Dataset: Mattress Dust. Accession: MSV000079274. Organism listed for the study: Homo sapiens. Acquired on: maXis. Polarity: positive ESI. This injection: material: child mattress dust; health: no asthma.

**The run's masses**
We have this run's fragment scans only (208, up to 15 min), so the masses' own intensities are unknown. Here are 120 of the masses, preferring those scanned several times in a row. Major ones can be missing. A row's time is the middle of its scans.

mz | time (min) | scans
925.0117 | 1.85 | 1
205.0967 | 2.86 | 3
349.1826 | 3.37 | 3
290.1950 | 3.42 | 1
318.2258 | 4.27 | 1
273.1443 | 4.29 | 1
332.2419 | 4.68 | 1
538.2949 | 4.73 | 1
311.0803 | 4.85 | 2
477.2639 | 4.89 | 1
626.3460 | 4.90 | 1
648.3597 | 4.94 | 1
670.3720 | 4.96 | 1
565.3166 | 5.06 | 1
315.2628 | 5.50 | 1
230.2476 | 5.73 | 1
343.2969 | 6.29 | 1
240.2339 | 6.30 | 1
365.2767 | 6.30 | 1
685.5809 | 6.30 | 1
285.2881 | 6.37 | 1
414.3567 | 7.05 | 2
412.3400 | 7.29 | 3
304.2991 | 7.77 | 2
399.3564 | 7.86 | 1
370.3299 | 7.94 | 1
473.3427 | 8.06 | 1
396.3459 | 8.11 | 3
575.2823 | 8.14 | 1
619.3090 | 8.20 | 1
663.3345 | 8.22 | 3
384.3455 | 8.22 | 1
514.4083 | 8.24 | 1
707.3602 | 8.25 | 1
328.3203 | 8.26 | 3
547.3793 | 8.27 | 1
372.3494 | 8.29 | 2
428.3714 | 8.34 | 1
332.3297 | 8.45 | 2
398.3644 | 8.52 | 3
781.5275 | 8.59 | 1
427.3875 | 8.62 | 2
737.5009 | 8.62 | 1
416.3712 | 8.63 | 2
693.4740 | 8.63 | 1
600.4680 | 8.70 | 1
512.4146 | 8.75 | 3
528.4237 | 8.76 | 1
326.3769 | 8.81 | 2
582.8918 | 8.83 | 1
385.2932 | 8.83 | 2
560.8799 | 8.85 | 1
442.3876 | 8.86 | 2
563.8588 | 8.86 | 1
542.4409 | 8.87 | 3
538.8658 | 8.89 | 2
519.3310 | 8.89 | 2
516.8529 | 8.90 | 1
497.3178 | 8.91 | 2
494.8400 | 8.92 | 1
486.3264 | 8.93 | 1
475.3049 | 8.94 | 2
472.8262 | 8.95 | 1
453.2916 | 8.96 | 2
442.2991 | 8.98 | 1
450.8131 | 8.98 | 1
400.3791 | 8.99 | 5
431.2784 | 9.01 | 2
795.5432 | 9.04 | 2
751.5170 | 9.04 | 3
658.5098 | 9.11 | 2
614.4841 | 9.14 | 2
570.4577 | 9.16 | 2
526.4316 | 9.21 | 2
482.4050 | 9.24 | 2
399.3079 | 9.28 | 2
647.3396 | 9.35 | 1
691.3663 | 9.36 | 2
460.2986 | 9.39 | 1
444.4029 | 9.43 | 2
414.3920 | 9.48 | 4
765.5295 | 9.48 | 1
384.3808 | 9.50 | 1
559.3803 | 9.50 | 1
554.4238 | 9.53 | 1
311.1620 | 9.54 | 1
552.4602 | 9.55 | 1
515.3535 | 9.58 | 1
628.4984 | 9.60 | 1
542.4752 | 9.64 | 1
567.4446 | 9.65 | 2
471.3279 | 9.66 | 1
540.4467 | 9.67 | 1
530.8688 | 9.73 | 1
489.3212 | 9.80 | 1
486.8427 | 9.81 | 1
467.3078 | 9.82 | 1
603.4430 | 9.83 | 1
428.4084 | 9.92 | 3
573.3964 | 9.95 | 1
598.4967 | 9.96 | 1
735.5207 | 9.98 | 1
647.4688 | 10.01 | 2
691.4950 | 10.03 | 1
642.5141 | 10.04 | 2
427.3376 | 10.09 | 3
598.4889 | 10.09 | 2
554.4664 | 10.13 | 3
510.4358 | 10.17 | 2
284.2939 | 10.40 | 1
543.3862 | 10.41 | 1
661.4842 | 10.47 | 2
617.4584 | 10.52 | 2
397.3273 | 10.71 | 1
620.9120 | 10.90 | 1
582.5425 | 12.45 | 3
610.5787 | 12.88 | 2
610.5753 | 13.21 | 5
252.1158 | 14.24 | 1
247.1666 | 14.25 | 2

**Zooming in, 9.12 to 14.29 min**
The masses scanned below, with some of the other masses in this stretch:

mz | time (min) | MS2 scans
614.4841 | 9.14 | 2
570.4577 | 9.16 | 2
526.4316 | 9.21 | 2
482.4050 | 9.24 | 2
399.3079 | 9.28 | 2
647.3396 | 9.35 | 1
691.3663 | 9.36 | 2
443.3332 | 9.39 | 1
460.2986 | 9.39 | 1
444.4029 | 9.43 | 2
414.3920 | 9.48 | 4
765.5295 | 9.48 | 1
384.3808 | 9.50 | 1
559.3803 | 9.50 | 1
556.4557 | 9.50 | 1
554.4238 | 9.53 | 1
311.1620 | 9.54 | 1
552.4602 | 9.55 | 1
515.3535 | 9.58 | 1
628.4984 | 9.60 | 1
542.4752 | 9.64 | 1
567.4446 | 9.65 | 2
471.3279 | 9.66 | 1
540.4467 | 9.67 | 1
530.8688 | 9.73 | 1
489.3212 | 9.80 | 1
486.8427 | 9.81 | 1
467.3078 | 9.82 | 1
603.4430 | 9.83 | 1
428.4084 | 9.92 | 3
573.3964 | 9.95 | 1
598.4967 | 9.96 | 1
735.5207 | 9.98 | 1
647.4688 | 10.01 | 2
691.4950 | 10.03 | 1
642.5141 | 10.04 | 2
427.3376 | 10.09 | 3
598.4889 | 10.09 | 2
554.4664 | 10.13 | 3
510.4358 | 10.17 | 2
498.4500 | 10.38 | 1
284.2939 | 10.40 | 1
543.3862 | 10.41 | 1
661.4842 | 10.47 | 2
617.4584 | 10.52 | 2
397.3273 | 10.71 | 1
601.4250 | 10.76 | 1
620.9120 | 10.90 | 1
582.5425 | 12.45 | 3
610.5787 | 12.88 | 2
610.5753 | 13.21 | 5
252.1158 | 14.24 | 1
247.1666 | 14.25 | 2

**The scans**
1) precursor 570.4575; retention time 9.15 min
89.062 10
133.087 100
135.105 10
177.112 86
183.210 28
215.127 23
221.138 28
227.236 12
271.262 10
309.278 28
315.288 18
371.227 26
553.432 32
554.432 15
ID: Assigned ions: 553.432 C29H61O9+, 177.112 C8H17O4+, 133.087 C6H13O3+. Ion C29H64NO9+, likely [M+NH4]+ of C29H60O9; structure open. (p = 0.97). Class: Organooxygen compounds.
Possible structures for C29H60O9 [M+NH4]+ (probability): CCCCCCCCCCCCCOCCOCCOCCOCCOCCOCCOCCOCCO 28% | CC(C)CCCCCCCCCCOCCOCCOCCOCCOCCOCCOCCOCCO 10% | none of these 62%

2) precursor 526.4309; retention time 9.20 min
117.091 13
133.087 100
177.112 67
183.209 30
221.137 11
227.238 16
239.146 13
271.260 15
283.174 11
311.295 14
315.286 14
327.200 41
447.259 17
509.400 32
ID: Assigned ions: 509.400 C27H57O8+, 327.200 C14H31O8+, 271.260 C17H35O2+, 227.238 C15H31O+, 183.209 C13H27+, 117.091 C6H13O2+. Ion C27H60NO8+, likely [M+NH4]+ of C27H56O8; structure open. (p = 0.97). Class: Organooxygen compounds.
Possible structures for C27H56O8 [M+NH4]+ (probability): CCCCCCCCCCCCCOCCOCCOCCOCCOCCOCCOCCO 23% | CC(C)CCCCCCCCCCOCCOCCOCCOCCOCCOCCOCCO 15% | none of these 62%

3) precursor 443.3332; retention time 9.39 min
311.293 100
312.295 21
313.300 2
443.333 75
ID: Neutral losses: C5H8O4 to 311.293. Ion C23H48NaO6+, likely [M+Na]+ of C23H48O6; structure open. This ion alone may not settle the call. (p = 0.85)

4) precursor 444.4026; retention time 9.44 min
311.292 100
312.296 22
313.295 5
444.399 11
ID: Tentative composition C26H54NO4+. (p = 0.68).
Possible structures for C26H54NO4 [M]+ (probability): CCCCCCCCCCCCCCCCCC(=O)OCC[N+](C)(C)CCOCCO (in silico) 11% | none of these 89%

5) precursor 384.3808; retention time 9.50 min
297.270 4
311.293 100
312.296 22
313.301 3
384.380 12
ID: Composition C24H50NO2+; not identified further. A better scan would help confirm this. (p = 0.95)

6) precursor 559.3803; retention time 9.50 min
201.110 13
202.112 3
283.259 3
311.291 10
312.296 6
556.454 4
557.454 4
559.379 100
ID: Tentative composition C28H56NaO9+. A better scan would help confirm this. (p = 0.74)

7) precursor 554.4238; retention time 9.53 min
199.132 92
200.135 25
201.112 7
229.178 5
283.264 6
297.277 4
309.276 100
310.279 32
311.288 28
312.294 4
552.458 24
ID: Tentative composition C28H60NO9+. This ion alone may not settle the call.

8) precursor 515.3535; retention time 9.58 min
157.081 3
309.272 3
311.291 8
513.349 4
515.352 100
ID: Tentative composition C26H52NaO8+. A better scan would help confirm this.

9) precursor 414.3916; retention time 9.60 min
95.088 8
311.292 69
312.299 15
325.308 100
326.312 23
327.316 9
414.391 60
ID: Assigned ions: 325.308 C21H41O2+, 311.292 C20H39O2+. Ion C25H52NO3+, likely [M]+ of C25H52NO3; structure open. (p = 0.81).
Possible structures for C25H52NO3 [M]+ (probability): CCCCCCCCCCCCCCCCCC(=O)OCCC[N+](C)(C)CCO (in silico) 11% | none of these 89%

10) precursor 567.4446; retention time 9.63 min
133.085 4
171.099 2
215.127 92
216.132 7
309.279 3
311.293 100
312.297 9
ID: Ion C30H63O9+, likely [M+H]+ of C30H62O9; structure open. A better scan would help confirm this. (p = 0.78).
Possible structures for C30H62O9 [M+H]+ (probability): CCCCCCCCCCCCCCOCCOCCOCCOCCOCCOCCOCCOCCO 35% | none of these 65%

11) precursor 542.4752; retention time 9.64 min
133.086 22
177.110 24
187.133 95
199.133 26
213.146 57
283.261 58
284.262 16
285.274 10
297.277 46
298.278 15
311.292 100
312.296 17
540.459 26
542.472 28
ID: Formula candidates: C32H64NO5+, score 0.75. The first would be C32H60O5 as [M+NH4]+. If C32H64NO5+: fragments: 311.292 C20H39O2+, 187.133 C10H19O3+.

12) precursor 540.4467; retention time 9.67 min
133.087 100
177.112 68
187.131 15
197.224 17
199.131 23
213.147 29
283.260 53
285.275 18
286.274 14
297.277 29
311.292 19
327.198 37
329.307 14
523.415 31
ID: Ion C28H62NO8+, likely [M+NH4]+ of C28H58O8; structure open. A better scan would help confirm this. (p = 0.85).
Possible structures for C28H58O8 [M+NH4]+ (probability): CCCCCCCCCCCCCCOCCOCCOCCOCCOCCOCCOCCO 36% | none of these 64%

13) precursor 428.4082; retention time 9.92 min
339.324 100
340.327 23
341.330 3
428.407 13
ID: Ion C26H54NO3+, likely [M]+ of C26H54NO3; structure open. (p = 0.81).
Possible structures for C26H54NO3 [M]+ (probability): CCCCCCCCCCCCCCCCCCCC(=O)OCC[N+](C)(C)CCO (in silico) 17% | none of these 83%

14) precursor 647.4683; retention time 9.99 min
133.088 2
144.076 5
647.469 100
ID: Ion C33H68NaO10+, likely [M+Na]+ of C33H68O10; structure open. A better scan would help confirm this. (p = 0.72).
Possible structures for C33H68O10 [M+Na]+ (probability): CCCCCCCCCCCCCCCOCCOCCOCCOCCOCCOCCOCCOCCOCCO 17% | CCCCCCCCCCCCOCC(C)OCC(C)OCC(C)OCCOCCOCCOCCOCCOCCO 7% | CCCCCCCCCCCCCOCCOCCOCCOCCOCCOCCOCCOCCOCCOCC 6% | none of these 70%

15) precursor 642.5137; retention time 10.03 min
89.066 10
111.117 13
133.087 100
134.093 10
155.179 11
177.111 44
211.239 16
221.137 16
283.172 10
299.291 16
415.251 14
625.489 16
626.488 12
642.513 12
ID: Elutes with scan 14, and the two masses fit one molecule, C33H68O10, as [M+Na]+ there and [M+NH4]+ here. The ion is then C33H72NO10+.
Possible structures for C33H68O10 [M+NH4]+ (probability): CCCCCCCCCCCCCCCOCCOCCOCCOCCOCCOCCOCCOCCOCCO 45% | none of these 55%

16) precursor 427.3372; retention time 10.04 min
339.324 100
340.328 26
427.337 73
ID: [M+Na]+ of C23H48O5; a weak lead is 2-[2-[2-(2-pentadecoxyethoxy)ethoxy]ethoxy]ethanol, CCCCCCCCCCCCCCCOCCOCCOCCOCCO or something close to it. This ion alone may not settle the call. (p = 0.64)

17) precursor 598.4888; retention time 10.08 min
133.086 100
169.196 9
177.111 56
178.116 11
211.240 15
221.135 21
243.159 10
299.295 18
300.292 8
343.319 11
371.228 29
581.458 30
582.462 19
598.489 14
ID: Neutral losses: NH3 to 581.458. Peaks explained: 581.458 C31H65O9+, 371.228 C16H35O9+. [M+NH4]+ of C31H64O9; a weak lead is CCCCCCCCCCCCCCCOCCOCCOCCOCCOCCOCCOCCOCCO or something close to it. (p = 0.51).
Possible structures for C31H64O9 [M+NH4]+ (probability): CCCCCCCCCCCCCCCOCCOCCOCCOCCOCCOCCOCCOCCO 41% | none of these 59%

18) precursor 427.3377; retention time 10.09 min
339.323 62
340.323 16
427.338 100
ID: [M+Na]+ of C23H48O5; a weak lead is 2-[2-[2-(2-pentadecoxyethoxy)ethoxy]ethoxy]ethanol, CCCCCCCCCCCCCCCOCCOCCOCCOCCO or something close to it. (p = 0.63) Class: Organooxygen compounds. This ion alone may not settle the call.

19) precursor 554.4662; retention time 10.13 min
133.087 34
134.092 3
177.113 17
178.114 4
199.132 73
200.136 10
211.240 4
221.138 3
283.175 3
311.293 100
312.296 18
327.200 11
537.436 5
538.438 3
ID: Ion C29H64NO8+, likely [M+NH4]+ of C29H60O8; structure open. (p = 0.88). Class: Organooxygen compounds. A better scan would help confirm this.
Possible structures for C29H60O8 [M+NH4]+ (probability): CCCCCCCCCCCCCCCOCCOCCOCCOCCOCCOCCOCCO 44% | none of these 56%

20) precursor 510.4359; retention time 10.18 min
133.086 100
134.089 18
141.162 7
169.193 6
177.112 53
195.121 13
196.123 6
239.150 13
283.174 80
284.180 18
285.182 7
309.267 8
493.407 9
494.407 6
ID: Peaks explained: 493.407 C27H57O7+, 283.174 C12H27O7+, 239.150 C10H23O6+, 195.121 C8H19O5+. Ion C27H60NO7+, likely [M+NH4]+ of C27H56O7; structure open. (p = 0.95). Class: Organooxygen compounds.
Possible structures for C27H56O7 [M+NH4]+ (probability): CCCCCCCCCCCCCCCOCCOCCOCCOCCOCCOCCO 45% | none of these 55%

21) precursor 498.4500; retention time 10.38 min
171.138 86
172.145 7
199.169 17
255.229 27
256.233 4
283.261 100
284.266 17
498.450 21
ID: Formula candidates: C30H60NO4+, score 0.70. If C30H60NO4+: assigned ions: 283.261 C18H35O2+, 171.138 C10H19O2+.

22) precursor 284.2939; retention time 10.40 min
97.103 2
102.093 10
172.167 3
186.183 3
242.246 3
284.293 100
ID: Neutral losses: C3H6 to 242.246. Ion C18H38NO+, likely [M+H]+ of C18H37NO; structure open.

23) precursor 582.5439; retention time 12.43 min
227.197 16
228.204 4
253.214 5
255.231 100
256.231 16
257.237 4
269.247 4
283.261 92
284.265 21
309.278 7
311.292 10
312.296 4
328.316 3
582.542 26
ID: Assigned ions: 283.261 C18H35O2+, 255.231 C16H31O2+. Tentative composition C36H72NO4+. (p = 0.82) Class: Fatty Acyls.

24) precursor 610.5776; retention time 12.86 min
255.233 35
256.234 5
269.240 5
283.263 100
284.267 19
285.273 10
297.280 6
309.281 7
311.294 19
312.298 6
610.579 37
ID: Fragment formulas: 283.263 C18H35O2+, 255.233 C16H31O2+. Tentative composition C38H76NO4+. (p = 0.82).
Possible structures for C38H76NO4 [M]+ (probability): bis(2-hexadecanoyloxyethyl)-dimethylazanium, CCCCCCCCCCCCCCCC(=O)OCC[N+](C)(C)CCOC(=O)CCCCCCCCCCCCCCC 36% | none of these 64%

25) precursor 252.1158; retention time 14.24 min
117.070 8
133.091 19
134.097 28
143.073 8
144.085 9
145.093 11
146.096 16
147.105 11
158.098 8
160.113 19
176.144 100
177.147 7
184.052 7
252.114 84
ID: Formula candidates: C12H18N3OS+, score 0.44.

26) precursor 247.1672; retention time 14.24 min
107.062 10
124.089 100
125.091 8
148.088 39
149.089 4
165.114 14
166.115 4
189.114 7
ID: Composition C12H19N6+; not identified further. This ion alone may not settle the call. Some main peaks are unassigned, so the spectrum may be mixed.

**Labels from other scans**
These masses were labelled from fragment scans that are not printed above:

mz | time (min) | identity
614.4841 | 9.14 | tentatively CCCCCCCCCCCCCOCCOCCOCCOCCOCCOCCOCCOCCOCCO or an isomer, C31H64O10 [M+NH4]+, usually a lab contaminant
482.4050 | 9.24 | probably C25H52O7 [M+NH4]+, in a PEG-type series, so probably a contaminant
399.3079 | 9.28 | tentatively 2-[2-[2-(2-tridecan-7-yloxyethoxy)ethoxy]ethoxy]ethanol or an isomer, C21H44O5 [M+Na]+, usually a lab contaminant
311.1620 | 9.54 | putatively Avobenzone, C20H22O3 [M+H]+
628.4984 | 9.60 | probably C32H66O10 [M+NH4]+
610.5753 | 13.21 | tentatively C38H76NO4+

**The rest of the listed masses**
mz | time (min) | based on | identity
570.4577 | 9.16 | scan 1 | probably C29H60O9 [M+NH4]+, in a PEG-type series, so probably a contaminant
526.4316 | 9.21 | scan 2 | probably C27H56O8 [M+NH4]+, in a PEG-type series, so probably a contaminant
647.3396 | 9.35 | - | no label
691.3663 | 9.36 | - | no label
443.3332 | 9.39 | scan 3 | probably C23H48O6 [M+Na]+
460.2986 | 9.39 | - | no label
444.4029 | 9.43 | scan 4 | tentatively C26H54NO4+
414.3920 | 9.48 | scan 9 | probably C25H52NO3 [M]+
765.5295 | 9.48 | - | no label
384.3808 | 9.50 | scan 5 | probably C24H50NO2+
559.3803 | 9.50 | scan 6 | tentatively C28H56NaO9+
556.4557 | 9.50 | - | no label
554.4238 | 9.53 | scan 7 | tentatively C28H60NO9+
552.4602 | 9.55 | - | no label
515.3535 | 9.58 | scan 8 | tentatively C26H52NaO8+
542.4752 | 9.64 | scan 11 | no label
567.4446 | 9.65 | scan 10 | probably C30H62O9 [M+H]+
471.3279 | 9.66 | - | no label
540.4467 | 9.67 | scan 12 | probably C28H58O8 [M+NH4]+
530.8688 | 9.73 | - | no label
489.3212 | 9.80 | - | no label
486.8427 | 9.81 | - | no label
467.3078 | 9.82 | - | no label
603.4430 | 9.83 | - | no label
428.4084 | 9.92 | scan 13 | probably C26H54NO3 [M]+
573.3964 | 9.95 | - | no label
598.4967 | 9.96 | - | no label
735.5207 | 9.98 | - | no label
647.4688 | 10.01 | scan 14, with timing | probably [M+Na]+ of the molecule that gives 642.5141 (C33H68O10)
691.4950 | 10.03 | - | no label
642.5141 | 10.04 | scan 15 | probably C33H68O10 [M+NH4]+
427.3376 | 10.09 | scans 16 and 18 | tentatively 2-[2-[2-(2-pentadecoxyethoxy)ethoxy]ethoxy]ethanol or an isomer, C23H48O5 [M+Na]+, usually a lab contaminant
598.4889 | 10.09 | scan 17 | tentatively CCCCCCCCCCCCCCCOCCOCCOCCOCCOCCOCCOCCOCCO or an isomer, C31H64O9 [M+NH4]+, usually a lab contaminant
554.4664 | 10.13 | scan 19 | probably C29H60O8 [M+NH4]+
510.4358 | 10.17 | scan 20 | probably C27H56O7 [M+NH4]+
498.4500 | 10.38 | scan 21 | no label
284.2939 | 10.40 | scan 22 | probably C18H37NO [M+H]+
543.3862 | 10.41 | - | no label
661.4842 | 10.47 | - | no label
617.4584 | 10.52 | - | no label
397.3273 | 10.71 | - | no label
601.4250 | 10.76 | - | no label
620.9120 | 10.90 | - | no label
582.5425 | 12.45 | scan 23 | tentatively C36H72NO4+
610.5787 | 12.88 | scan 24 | tentatively C38H76NO4+
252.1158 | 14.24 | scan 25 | no label
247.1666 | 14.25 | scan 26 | probably C12H19N6+ (the spectrum may be mixed)

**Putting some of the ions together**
- At 10.04 min, 2 masses probably come from one molecule, C33H68O10: 642.5141 [M+NH4]+ and 647.4688 [M+Na]+.